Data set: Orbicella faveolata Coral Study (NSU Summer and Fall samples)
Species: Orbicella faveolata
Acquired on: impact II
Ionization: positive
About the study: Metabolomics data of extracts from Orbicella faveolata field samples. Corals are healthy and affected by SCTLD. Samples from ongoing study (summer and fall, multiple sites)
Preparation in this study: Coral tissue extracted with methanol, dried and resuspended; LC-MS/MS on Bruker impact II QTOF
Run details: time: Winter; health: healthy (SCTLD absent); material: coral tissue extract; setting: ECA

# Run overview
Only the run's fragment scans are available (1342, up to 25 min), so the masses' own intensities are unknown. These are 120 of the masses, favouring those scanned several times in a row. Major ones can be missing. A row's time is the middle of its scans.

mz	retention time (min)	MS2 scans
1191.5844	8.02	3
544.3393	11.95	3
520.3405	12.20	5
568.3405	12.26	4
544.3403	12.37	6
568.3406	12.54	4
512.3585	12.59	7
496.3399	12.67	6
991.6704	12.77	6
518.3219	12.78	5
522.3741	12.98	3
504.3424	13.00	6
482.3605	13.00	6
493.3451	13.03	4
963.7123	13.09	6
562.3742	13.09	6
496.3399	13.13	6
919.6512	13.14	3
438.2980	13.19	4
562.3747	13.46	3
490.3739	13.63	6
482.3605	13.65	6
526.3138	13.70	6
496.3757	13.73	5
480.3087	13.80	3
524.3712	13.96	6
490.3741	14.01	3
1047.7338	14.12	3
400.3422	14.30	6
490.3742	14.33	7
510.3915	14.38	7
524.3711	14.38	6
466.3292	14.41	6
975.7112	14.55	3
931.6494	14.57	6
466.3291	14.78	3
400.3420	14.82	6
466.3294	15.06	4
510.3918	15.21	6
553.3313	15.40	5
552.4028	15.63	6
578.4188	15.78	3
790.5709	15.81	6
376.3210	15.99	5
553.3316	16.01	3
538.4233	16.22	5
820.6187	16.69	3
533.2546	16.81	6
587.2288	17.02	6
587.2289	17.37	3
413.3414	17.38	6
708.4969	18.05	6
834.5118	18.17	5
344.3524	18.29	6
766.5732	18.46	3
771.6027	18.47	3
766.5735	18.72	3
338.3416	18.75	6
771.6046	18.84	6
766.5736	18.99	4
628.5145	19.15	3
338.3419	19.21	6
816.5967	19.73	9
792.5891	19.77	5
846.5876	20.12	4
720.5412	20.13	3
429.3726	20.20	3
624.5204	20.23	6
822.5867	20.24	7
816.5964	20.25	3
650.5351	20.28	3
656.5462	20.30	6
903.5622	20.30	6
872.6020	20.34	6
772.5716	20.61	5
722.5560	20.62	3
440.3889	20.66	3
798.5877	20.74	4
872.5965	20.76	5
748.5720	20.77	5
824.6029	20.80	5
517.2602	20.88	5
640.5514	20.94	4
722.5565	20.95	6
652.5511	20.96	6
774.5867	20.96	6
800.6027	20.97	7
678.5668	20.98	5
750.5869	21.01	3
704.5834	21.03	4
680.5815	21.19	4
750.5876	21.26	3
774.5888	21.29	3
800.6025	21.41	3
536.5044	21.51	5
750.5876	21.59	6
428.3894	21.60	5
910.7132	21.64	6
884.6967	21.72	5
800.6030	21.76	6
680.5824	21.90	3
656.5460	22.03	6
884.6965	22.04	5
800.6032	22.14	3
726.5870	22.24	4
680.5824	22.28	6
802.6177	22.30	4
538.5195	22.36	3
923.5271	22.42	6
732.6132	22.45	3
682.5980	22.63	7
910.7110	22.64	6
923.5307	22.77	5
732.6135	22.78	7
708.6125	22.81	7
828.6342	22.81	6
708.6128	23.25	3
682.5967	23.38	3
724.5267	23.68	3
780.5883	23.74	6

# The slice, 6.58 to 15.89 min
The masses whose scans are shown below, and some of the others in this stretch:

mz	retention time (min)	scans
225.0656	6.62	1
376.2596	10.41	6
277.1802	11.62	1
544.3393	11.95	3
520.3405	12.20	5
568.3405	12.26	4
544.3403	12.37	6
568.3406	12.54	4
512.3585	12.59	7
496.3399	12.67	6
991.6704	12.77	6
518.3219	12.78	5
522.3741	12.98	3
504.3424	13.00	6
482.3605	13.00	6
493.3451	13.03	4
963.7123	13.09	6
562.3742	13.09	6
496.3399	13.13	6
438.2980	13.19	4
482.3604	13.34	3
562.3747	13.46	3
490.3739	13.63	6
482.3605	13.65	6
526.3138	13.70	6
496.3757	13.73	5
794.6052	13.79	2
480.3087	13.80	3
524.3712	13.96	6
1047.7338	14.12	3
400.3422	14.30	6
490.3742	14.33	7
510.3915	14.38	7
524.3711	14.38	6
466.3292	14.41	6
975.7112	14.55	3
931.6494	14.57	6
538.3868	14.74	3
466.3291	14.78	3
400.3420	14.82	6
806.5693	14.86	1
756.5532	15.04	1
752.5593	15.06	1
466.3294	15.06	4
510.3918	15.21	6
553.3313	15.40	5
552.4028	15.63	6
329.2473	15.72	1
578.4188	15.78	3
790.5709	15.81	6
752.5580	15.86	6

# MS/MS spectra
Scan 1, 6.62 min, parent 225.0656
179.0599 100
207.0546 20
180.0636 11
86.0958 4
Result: Best structure, with high confidence: phenazine-1-carboxylic acid, O=C(O)c1cccc2nc3ccccc3nc12 (C13H8N2O2, [M+H]+). Confidence 0.93.
Possible structures for C13H8N2O2 [M+H]+ (probability): phenazine-1-carboxylic acid, O=C(O)c1cccc2nc3ccccc3nc12, p=93%; something else, p=7%

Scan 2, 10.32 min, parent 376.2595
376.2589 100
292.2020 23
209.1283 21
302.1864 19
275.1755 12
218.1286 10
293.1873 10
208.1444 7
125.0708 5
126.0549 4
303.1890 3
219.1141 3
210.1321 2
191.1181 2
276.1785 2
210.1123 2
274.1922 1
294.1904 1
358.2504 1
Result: Assigned ions: 302.1864 C17H24N3O2+, 292.2020 C16H26N3O2+, 209.1283 C11H17N2O2+. Composition C21H34N3O3+; not identified further. Confidence 0.94.

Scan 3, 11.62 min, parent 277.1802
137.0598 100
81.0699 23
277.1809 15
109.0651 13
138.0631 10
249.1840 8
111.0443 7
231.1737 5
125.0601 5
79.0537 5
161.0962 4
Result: Composition C17H25O3+; not identified further. Confidence 1.00.

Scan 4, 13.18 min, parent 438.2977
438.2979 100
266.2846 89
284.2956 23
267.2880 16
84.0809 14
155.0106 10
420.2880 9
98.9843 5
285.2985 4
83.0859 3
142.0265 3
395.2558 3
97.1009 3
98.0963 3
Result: [M+H]+ of LPE O-16:1, C21H44NO6P; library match, given at the level the spectrum supports.

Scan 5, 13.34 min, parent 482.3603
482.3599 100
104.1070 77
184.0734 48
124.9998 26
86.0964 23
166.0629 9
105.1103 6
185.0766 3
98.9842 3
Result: LPC O-16:0, C24H52NO6P, [M+H]+ (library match).

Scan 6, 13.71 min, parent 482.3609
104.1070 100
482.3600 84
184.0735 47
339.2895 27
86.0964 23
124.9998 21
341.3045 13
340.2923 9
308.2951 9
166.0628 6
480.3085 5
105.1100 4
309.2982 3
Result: [M+H]+ of C24H52NO6P. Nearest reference: LPC O-16:0; the fit is partial.

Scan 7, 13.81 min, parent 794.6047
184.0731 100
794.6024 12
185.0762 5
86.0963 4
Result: [M+H]+ of PC O-38:5, C46H84NO7P (rule-based lipid annotation).

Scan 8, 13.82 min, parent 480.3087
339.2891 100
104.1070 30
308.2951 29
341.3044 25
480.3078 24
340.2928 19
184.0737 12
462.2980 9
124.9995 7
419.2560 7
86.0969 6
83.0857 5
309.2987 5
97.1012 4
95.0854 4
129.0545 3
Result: Composition C23H47NO7P+; not identified further. Confidence 1.00.

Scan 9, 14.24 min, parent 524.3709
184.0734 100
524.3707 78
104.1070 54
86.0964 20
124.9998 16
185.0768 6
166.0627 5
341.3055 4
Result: Fragments: 166.0627 C5H13NO3P+, 124.9998 C2H6O4P+, 104.1070 C5H14NO+, 86.0964 C5H12N+. lysophosphatidylcholine; LPC 18:0; C26H54NO7P; [M+H]+. Branching and the place of the chain on the backbone are not determined.

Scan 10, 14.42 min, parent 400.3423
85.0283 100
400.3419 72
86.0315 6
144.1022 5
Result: Peaks explained: 144.1022 C7H14NO2+, 85.0283 C4H5O2+. Fragments are those of a acylcarnitine. Mass fits CAR 16:0, C23H45NO4, as [M+H]+. The spectrum gives chain length, not branching or attachment site.

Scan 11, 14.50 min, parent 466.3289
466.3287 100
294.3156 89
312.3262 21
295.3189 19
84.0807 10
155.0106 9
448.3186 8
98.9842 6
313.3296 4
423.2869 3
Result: Fragments: 312.3262 C20H42NO+, 294.3156 C20H40N+. Composition C23H49NO6P+; not identified further. Confidence 1.00.

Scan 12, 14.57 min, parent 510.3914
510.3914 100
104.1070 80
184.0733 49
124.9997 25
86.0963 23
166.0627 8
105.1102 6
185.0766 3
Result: Lipid LPC O-18:0 (C26H56NO6P, [M+H]+), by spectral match. The spectrum gives chain length, not branching or attachment site.

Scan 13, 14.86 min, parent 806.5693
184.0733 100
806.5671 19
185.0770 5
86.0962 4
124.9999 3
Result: phosphatidylcholine; PC 38:6; C46H80NO8P; [M+H]+.

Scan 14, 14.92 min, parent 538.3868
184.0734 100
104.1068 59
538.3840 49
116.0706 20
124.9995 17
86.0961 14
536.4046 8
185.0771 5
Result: Fragments are those of a lysophosphatidylcholine. Mass fits LPC 19:0, C27H56NO7P, as [M+H]+. Branching and the place of the chain on the backbone are not determined.

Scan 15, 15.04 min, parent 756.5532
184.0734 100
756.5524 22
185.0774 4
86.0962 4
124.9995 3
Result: Level 3: PC 34:3 | C42H78NO8P | [M+H]+.

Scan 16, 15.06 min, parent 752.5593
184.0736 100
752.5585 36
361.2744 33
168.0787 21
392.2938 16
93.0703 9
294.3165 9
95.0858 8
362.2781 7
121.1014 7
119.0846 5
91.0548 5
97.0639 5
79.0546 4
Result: Composition C43H79NO7P+; not identified further. Confidence 0.95.

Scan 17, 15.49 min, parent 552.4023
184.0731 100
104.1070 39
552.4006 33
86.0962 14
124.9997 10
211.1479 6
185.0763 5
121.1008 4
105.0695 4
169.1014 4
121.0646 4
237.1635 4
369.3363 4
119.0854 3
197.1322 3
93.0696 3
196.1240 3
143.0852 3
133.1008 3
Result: Fragments are those of a lysophosphatidylcholine. Mass fits LPC 20:0, C28H58NO7P, as [M+H]+. The spectrum gives chain length, not branching or attachment site.

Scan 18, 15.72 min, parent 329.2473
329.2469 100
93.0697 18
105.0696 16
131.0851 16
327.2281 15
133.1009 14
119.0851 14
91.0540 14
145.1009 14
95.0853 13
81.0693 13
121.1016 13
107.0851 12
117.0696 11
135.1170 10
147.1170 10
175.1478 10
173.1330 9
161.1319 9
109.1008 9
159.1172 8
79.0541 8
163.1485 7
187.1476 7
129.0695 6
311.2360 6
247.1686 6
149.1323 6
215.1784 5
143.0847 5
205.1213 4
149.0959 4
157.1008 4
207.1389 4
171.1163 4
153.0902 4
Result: Composition C22H33O2+; not identified further. Confidence 1.00.

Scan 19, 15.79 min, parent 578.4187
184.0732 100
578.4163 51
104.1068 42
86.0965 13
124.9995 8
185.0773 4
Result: Lipid: LPC 22:1 (C30H60NO7P, [M+H]+). The chain is known only by its carbons and double bonds.

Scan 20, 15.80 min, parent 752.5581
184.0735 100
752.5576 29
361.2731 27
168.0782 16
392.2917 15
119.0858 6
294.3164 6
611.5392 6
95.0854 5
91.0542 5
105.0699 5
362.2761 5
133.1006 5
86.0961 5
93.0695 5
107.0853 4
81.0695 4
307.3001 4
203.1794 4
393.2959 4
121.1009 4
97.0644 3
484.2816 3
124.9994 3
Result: Fragments: 392.2917 C20H43NO4P+, 361.2731 C23H37O3+, 168.0782 C5H15NO3P+, 119.0858 C9H11+. Composition C43H79NO7P+; not identified further. Confidence 1.00.

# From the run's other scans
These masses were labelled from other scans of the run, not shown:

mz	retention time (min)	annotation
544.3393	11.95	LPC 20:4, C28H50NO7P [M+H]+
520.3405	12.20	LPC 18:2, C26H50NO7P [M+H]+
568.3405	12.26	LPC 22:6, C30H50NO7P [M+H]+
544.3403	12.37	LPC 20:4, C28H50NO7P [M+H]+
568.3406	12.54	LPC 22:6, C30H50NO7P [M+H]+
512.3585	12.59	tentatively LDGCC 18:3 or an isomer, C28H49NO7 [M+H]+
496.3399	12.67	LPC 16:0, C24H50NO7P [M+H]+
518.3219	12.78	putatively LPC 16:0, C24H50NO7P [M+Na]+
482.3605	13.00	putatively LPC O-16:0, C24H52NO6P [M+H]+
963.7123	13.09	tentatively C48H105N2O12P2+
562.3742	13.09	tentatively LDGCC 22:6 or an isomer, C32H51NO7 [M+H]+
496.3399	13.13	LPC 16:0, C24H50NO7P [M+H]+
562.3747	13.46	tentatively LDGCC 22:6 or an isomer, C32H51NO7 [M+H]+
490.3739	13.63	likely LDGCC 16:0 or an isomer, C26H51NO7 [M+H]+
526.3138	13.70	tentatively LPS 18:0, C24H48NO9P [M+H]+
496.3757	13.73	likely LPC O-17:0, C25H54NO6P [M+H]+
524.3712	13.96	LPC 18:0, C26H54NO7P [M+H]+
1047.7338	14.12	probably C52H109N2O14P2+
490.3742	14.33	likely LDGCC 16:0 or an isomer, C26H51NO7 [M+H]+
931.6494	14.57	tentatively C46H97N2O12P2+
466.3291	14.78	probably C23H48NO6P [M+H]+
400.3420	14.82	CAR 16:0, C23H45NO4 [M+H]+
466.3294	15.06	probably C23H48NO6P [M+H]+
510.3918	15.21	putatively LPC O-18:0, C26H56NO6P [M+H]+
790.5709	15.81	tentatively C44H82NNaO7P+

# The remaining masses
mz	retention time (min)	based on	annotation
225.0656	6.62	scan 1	phenazine-1-carboxylic acid, C13H8N2O2 [M+H]+
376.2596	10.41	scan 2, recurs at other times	C21H34N3O3+ (perhaps background, or a peak's tail)
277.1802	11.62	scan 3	C17H25O3+
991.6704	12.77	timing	probably [2M+H]+ of the molecule that gives 518.3219 (putatively LPC 16:0)
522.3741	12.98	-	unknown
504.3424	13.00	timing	probably [M+Na]+ of the molecule that gives 482.3605 (putatively LPC O-16:0)
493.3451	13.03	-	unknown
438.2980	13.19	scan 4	putatively LPE O-16:1, C21H44NO6P [M+H]+
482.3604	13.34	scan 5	putatively LPC O-16:0, C24H52NO6P [M+H]+
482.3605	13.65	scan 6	tentatively LPC O-16:0 or an isomer, C24H52NO6P [M+H]+
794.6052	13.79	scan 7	PC O-38:5, C46H84NO7P [M+H]+
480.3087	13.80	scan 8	C23H47NO7P+
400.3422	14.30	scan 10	CAR 16:0, C23H45NO4 [M+H]+
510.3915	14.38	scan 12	putatively LPC O-18:0, C26H56NO6P [M+H]+
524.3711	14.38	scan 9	LPC 18:0, C26H54NO7P [M+H]+
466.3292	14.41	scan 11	C23H49NO6P+
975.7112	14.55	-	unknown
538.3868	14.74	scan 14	LPC 19:0, C27H56NO7P [M+H]+
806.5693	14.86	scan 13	PC 38:6, C46H80NO8P [M+H]+
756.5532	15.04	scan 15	PC 34:3, C42H78NO8P [M+H]+
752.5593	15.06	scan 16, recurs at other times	C43H79NO7P+ (perhaps background, or a peak's tail)
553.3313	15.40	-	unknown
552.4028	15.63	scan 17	LPC 20:0, C28H58NO7P [M+H]+
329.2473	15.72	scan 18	C22H33O2+
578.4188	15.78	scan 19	LPC 22:1, C30H60NO7P [M+H]+
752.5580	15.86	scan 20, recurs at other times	C43H79NO7P+ (perhaps background, or a peak's tail)

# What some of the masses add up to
- At 12.78 min, 2 masses probably come from one molecule, putatively LPC 16:0 (C24H50NO7P): 518.3219 [M+Na]+ and 991.6704 [2M+H]+.
- At 13.00 min, 2 masses probably come from one molecule, putatively LPC O-16:0 (C24H52NO6P): 482.3605 [M+H]+ and 504.3424 [M+Na]+.